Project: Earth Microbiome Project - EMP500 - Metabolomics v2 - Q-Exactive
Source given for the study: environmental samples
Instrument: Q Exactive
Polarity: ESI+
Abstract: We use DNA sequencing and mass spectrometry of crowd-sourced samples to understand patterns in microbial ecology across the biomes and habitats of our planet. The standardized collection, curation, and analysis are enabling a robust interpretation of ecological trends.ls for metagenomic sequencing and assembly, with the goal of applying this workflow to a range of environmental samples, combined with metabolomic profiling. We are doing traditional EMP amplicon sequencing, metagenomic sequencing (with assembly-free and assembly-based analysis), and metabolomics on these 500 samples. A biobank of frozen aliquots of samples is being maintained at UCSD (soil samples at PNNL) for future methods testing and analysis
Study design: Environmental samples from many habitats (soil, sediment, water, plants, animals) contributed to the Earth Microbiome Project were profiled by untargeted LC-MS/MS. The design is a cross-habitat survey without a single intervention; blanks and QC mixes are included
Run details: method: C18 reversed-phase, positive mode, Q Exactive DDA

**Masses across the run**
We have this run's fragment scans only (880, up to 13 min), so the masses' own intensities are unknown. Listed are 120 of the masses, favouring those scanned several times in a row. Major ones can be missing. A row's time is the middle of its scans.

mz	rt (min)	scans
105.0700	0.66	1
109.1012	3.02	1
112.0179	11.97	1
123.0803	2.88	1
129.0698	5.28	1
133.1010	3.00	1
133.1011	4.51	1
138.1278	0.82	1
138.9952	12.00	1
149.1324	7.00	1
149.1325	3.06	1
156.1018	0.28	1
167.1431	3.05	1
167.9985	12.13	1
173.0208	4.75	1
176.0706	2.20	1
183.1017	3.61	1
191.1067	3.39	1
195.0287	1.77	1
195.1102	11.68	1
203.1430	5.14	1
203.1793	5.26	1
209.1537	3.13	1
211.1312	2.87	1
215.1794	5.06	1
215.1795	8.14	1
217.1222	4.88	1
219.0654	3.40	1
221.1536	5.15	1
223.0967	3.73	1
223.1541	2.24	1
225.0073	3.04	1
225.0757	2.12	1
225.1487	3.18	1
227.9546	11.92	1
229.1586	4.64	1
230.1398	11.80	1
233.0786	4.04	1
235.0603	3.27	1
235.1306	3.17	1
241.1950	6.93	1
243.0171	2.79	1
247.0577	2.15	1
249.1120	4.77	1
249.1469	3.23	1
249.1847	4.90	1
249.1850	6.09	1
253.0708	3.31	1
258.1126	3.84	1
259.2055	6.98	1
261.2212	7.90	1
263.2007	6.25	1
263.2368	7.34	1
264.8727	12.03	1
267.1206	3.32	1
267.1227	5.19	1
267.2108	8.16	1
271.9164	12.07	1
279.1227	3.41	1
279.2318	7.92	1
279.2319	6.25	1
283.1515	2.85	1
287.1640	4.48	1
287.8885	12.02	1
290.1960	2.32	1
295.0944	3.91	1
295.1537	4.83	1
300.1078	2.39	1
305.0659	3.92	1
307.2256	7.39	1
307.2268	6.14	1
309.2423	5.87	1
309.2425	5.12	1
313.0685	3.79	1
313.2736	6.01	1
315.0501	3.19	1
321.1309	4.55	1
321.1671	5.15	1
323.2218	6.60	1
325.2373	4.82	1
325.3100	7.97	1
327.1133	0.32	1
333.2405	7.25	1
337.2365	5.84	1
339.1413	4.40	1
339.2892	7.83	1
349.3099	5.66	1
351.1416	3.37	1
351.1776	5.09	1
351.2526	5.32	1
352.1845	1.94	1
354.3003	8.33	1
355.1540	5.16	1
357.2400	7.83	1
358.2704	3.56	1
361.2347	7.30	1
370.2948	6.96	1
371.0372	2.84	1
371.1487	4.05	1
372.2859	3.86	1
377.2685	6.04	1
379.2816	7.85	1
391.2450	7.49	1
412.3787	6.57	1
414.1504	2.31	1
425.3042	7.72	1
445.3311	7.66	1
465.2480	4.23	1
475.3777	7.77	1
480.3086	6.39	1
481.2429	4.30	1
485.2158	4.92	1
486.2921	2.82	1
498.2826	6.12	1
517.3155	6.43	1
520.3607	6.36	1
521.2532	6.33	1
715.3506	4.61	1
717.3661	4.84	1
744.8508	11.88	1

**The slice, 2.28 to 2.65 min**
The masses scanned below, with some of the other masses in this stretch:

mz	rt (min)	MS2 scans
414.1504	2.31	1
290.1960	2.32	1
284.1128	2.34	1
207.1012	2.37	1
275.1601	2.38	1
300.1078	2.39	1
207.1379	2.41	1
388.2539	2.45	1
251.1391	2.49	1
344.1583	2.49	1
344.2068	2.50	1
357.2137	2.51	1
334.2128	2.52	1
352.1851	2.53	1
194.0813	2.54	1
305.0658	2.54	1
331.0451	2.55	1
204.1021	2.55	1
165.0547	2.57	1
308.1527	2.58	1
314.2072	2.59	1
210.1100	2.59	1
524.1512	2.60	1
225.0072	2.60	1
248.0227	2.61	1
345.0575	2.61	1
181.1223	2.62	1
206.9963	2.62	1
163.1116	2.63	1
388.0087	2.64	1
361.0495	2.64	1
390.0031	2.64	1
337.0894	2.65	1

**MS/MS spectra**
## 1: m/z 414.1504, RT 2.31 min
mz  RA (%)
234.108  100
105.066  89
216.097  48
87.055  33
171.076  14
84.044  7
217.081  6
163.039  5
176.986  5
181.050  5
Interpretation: Candidate ion formulas, none certain: C17H24N3O9+ 0.79. If right, neutral C17H23N3O9, [M+H]+. If C17H24N3O9+: assigned product ions: 234.108 C8H16N3O5+, 217.081 C8H13N2O5+, 216.097 C8H14N3O4+, 181.050 C9H9O4+, 171.076 C7H11N2O3+, 163.039 C9H7O3+, 105.066 C3H9N2O2+, 87.055 C3H7N2O+, 84.044 C4H6NO+.

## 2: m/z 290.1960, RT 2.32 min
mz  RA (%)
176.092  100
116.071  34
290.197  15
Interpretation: Ion C14H28NO5+, likely [M+H]+ of C14H27NO5; structure open.
Assigned peaks:
m/z 116.071 C5H10NO2+
m/z 176.092 C7H14NO4+
m/z 290.197 precursor

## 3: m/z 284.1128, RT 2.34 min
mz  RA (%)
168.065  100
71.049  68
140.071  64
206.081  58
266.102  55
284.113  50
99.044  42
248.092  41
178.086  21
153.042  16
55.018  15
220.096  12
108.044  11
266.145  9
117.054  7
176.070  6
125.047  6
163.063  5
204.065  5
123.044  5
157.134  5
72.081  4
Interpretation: Ion C13H18NO6+, likely [M+H]+ of C13H17NO6; structure open.
Assigned peaks:
m/z 55.018 C3H3O+
m/z 71.049 C4H7O+
m/z 72.081 C4H10N+
m/z 99.044 C5H7O2+
m/z 108.044 C6H6NO+
m/z 117.054 C5H9O3+
m/z 123.044 C7H7O2+
m/z 140.071 C7H10NO2+
m/z 153.042 C7H7NO3+•
m/z 168.065 C8H10NO3+
m/z 176.070 C10H10NO2+
m/z 178.086 C10H12NO2+
m/z 204.065 C11H10NO3+
m/z 206.081 C11H12NO3+
m/z 220.096 C12H14NO3+
m/z 248.092 C13H14NO4+
m/z 266.102 C13H16NO5+
m/z 284.113 precursor

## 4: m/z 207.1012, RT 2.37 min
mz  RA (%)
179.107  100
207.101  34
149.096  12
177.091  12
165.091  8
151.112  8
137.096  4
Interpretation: The ion is C12H15O3+.
Assigned peaks:
m/z 137.096 C9H13O+
m/z 149.096 C10H13O+
m/z 151.112 C10H15O+
m/z 165.091 C10H13O2+
m/z 177.091 C11H13O2+
m/z 179.107 C11H15O2+
m/z 207.101 precursor

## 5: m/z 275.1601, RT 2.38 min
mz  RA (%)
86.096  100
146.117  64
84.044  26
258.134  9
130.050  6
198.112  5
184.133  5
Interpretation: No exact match. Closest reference: gamma-Glutamylleucine, CC(C)CC(NC(=O)CCC(N)C(=O)O)C(=O)O ([M+H]+ 261.1445), shifted by +14.0157 (+CH2). Likely C12H22N2O5, observed as [M+H]+. Suggests one more CH2 (methylated form or homolog).
Assigned peaks:
m/z 84.044 C4H6NO+
m/z 86.096 C5H12N+
m/z 130.050 C5H8NO3+
m/z 146.117 C7H16NO2+
m/z 184.133 C10H18NO2+
m/z 198.112 C10H16NO3+
m/z 258.134 C12H20NO5+

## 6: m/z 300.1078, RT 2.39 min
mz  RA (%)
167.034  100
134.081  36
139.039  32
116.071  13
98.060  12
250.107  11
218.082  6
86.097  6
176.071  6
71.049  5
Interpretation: The ion is C13H18NO7+.
Assigned peaks:
m/z 71.049 C4H7O+
m/z 86.097 C5H12N+
m/z 98.060 C5H8NO+
m/z 116.071 C5H10NO2+
m/z 134.081 C5H12NO3+
m/z 139.039 C7H7O3+
m/z 167.034 C8H7O4+
m/z 176.071 C10H10NO2+

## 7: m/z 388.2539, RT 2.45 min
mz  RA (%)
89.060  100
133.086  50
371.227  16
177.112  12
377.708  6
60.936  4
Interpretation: [M+NH4]+ of C16H34O9, probably Octaethylene glycol, OCCOCCOCCOCCOCCOCCOCCOCCO.
Assigned peaks:
m/z 89.060 C4H9O2+
m/z 133.086 C6H13O3+
m/z 177.112 C8H17O4+
m/z 371.227 C16H35O9+
Possible structures for C16H34O9 [M+NH4]+ (probability):
Octaethylene glycol, OCCOCCOCCOCCOCCOCCOCCOCCO: 0.90
something else: 0.10

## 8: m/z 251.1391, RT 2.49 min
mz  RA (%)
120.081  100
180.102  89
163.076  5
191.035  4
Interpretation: Tentatively COC(=O)C(Cc1ccccc1)NC(=O)C(C)N or a related isomer (C13H18N2O3, [M+H]+). Likely class: Carboxylic acids and derivatives.
Assigned peaks:
m/z 120.081 C8H10N+
m/z 163.076 C10H11O2+
m/z 180.102 C10H14NO2+

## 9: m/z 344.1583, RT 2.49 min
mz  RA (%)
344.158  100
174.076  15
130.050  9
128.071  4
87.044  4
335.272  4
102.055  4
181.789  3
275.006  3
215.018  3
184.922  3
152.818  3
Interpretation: Tentatively Val-Gly-Phe, CC(C)C(N)C(=O)NCC(=O)NC(Cc1ccccc1)C(=O)O or a related isomer (C16H23N3O4, [M+Na]+). This ion alone may not settle the call.
Assigned peaks:
m/z 87.044 C4H7O2+
m/z 102.055 C4H8NO2+
m/z 128.071 C6H10NO2+
m/z 130.050 C5H8NO3+
m/z 174.076 C7H12NO4+
m/z 215.018 C9H6NNaO4+•
m/z 344.158 precursor

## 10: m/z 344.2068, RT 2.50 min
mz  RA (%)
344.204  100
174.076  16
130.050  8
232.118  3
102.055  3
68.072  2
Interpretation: By mass alone: 174.076 C7H12NO4+, 130.050 C5H8NO3+, 102.055 C4H8NO2+.

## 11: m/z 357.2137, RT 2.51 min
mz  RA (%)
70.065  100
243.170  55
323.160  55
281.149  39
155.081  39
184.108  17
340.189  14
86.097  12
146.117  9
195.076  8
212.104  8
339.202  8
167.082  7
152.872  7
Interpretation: Ion C16H29N4O5+, likely [M+H]+ of C16H28N4O5; structure open. Likely class: Carboxylic acids and derivatives.
Assigned peaks:
m/z 70.065 C4H8N+
m/z 86.097 C5H12N+
m/z 146.117 C7H16NO2+
m/z 155.081 C7H11N2O2+
m/z 167.082 C8H11N2O2+
m/z 184.108 C8H14N3O2+
m/z 195.076 C9H11N2O3+
m/z 243.170 C12H23N2O3+
m/z 281.149 C14H21N2O4+
m/z 339.202 C16H27N4O4+
Possible structures for C16H28N4O5 [M+H]+ (probability):
COC(=O)C(CC(C)C)NC(=O)C1CCCN1C(=O)C(N)CC(N)=O (in silico): 0.14
CCC(C)C(NC(=O)C1CCCN1C(=O)C(N)CC(N)=O)C(=O)OC (in silico): 0.04
something else: 0.82

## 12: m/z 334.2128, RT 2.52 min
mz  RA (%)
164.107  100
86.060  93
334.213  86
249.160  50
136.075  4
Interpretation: Ion C18H28N3O3+, likely [M+H]+ of C18H27N3O3; structure open.
Assigned peaks:
m/z 86.060 C4H8NO+
m/z 136.075 C8H10NO+
m/z 164.107 C10H14NO+
m/z 249.160 C14H21N2O2+
m/z 334.213 precursor

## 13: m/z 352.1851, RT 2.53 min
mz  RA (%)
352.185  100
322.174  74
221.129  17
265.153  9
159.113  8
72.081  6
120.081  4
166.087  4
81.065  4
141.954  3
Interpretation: Best ion formula, uncertain: C17H26N3O5+. A better scan would help confirm this.

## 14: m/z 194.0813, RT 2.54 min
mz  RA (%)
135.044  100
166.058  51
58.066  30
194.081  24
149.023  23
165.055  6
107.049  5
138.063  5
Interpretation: The ion is C10H12NO3+.
Assigned peaks:
m/z 58.066 C3H8N+
m/z 107.049 C7H7O+
m/z 135.044 C8H7O2+
m/z 149.023 C8H5O3+
m/z 165.055 C9H9O3+
m/z 194.081 precursor
Possible structures for C10H11NO3 [M+H]+ (probability):
Phenylacetylglycine, O=C(O)CNC(=O)Cc1ccccc1: 0.21
something else: 0.79

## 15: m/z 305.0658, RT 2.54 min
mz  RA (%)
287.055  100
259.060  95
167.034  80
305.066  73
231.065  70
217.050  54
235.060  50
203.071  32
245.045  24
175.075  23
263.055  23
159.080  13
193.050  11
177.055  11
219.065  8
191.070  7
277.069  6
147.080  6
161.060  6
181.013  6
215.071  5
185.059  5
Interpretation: The ion is C15H13O7+.
Assigned peaks:
m/z 159.080 C11H11O+
m/z 161.060 C10H9O2+
m/z 167.034 C8H7O4+
m/z 175.075 C11H11O2+
m/z 177.055 C10H9O3+
m/z 181.013 C8H5O5+
m/z 185.059 C12H9O2+
m/z 191.070 C11H11O3+
m/z 193.050 C10H9O4+
m/z 203.071 C12H11O3+
m/z 215.071 C13H11O3+
m/z 217.050 C12H9O4+
m/z 219.065 C12H11O4+
m/z 231.065 C13H11O4+
m/z 235.060 C12H11O5+
m/z 245.045 C13H9O5+
m/z 259.060 C14H11O5+
m/z 263.055 C13H11O6+
m/z 287.055 C15H11O6+
m/z 305.066 precursor

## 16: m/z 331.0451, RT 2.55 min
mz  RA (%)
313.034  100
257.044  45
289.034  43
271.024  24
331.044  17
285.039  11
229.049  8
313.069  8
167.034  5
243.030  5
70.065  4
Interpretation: The ion is C16H11O8+.
Assigned peaks:
m/z 167.034 C8H7O4+
m/z 229.049 C13H9O4+
m/z 257.044 C14H9O5+
m/z 285.039 C15H9O6+
m/z 289.034 C14H9O7+
m/z 313.034 C16H9O7+
m/z 331.044 precursor

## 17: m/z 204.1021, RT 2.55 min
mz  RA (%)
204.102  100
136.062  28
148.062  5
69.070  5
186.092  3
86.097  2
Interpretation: Best ion formula, uncertain: C12H14NO2+.

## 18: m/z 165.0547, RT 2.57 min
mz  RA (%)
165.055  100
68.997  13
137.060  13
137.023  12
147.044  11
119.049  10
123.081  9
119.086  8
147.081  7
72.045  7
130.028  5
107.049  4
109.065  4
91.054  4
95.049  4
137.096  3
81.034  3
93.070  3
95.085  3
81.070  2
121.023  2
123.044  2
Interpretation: The ion is C9H9O3+.
Assigned peaks:
m/z 68.997 C3HO2+
m/z 81.034 C5H5O+
m/z 81.070 C6H9+
m/z 91.054 C7H7+
m/z 93.070 C7H9+
m/z 95.049 C6H7O+
m/z 107.049 C7H7O+
m/z 109.065 C7H9O+
m/z 119.049 C8H7O+
m/z 123.044 C7H7O2+
m/z 137.023 C7H5O3+
m/z 137.060 C8H9O2+
m/z 147.044 C9H7O2+
m/z 165.055 precursor

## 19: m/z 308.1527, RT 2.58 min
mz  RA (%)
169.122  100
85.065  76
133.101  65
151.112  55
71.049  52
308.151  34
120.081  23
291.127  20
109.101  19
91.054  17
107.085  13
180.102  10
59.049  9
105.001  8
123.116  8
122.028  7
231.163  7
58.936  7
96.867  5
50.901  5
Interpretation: The ion is C13H26NO5S+. Likely class: Carboxylic acids and derivatives.
Assigned peaks:
m/z 59.049 C3H7O+
m/z 71.049 C4H7O+
m/z 85.065 C5H9O+
m/z 91.054 C7H7+
m/z 105.001 C3H5O2S+
m/z 107.085 C8H11+
m/z 109.101 C8H13+
m/z 120.081 C8H10N+
m/z 122.028 C3H8NO2S+
m/z 123.116 C9H15+
m/z 133.101 C10H13+
m/z 151.112 C10H15O+
m/z 169.122 C10H17O2+
m/z 180.102 C10H14NO2+
m/z 291.127 C13H23O5S+
m/z 308.151 precursor

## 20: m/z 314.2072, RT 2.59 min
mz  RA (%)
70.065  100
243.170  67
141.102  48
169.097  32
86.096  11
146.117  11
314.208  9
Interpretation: Ion C15H28N3O4+, likely [M+H]+ of C15H27N3O4; structure open. Likely class: Polypeptides.
Assigned peaks:
m/z 70.065 C4H8N+
m/z 86.096 C5H12N+
m/z 141.102 C7H13N2O+
m/z 146.117 C7H16NO2+
m/z 169.097 C8H13N2O2+
m/z 243.170 C12H23N2O3+
m/z 314.208 precursor

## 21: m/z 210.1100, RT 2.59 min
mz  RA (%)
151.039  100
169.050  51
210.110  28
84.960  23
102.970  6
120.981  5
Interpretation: The ion is C9H17NNaO3+. This ion alone may not settle the call. Much of the strong signal is not assigned to this ion.

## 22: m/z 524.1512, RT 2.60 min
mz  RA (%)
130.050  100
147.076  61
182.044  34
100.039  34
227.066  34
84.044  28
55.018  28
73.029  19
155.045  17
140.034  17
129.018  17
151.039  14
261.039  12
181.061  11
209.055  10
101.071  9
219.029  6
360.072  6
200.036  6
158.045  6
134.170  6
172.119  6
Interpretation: By mass alone: 172.119 C6H14N5O+, 158.045 C6H8NO4+, 155.045 C6H7N2O3+, 147.076 C5H11N2O3+, 140.034 C6H6NO3+, 130.050 C5H8NO3+, 129.018 C5H5O4+, 101.071 C4H9N2O+, 100.039 C4H6NO2+, 84.044 C4H6NO+, 73.029 C3H5O2+. Candidate ion formulas, none certain: C22H26N3O12+ 0.14.

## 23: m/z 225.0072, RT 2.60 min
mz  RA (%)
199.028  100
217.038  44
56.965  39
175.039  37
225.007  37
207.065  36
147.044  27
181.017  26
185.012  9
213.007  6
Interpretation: Probably not a sample metabolite as such: calcium adduct ion, CaC8H9O5+.

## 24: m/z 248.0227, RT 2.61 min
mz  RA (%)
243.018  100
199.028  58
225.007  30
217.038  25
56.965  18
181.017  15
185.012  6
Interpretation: Likely metal adduct ion.

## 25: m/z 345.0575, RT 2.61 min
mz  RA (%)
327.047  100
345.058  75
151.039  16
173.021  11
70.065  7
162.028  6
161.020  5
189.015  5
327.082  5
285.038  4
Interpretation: Best ion formula, uncertain: C15H14NaO8+.
Assigned peaks:
m/z 151.039 C8H7O3+
m/z 161.020 C7H6NaO3+
m/z 173.021 C8H6NaO3+
m/z 189.015 C8H6NaO4+
m/z 285.038 C13H10NaO6+
m/z 327.047 C15H12NaO7+
m/z 345.058 precursor

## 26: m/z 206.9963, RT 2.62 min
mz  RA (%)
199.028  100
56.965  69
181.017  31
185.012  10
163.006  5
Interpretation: Probably not a sample metabolite as such: calcium adduct ion, CaC8H7O4+.

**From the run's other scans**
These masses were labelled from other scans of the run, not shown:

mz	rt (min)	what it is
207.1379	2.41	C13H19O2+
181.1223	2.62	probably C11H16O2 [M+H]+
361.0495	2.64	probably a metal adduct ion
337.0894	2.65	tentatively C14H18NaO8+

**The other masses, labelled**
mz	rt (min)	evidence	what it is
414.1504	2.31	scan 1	unlabelled
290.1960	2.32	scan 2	probably C14H27NO5 [M+H]+
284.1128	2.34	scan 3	probably C13H17NO6 [M+H]+
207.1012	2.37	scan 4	C12H15O3+
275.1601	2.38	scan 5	probably C12H22N2O5 [M+H]+
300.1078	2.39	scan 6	C13H18NO7+
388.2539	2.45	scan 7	likely Octaethylene glycol, C16H34O9 [M+NH4]+, usually a lab contaminant
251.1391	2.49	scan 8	tentatively COC(=O)C(Cc1ccccc1)NC(=O)C(C)N or an isomer, C13H18N2O3 [M+H]+
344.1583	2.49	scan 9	tentatively Val-Gly-Phe or an isomer, C16H23N3O4 [M+Na]+
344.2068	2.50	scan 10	unlabelled
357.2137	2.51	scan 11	probably C16H28N4O5 [M+H]+
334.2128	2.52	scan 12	probably C18H27N3O3 [M+H]+
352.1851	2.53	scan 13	tentatively C17H26N3O5+
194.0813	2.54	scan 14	C10H12NO3+
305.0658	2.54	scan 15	C15H13O7+
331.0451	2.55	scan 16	C16H11O8+
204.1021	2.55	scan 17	tentatively C12H14NO2+
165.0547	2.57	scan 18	C9H9O3+
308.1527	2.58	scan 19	C13H26NO5S+
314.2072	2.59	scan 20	probably C15H27N3O4 [M+H]+
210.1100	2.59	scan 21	probably C9H17NNaO3+ (the spectrum may be mixed)
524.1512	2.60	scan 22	unlabelled
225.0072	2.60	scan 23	probably a calcium adduct ion
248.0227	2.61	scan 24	probably a metal adduct ion
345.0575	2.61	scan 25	tentatively C15H14NaO8+
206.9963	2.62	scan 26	probably a calcium adduct ion
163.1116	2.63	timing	probably [M+H-H2O]+ of the molecule that gives 181.1223 (C11H16O2)
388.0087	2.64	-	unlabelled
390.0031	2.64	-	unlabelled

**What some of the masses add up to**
- At 2.62 min, 2 masses probably come from one molecule, C11H16O2: 181.1223 [M+H]+ and 163.1116 [M+H-H2O]+.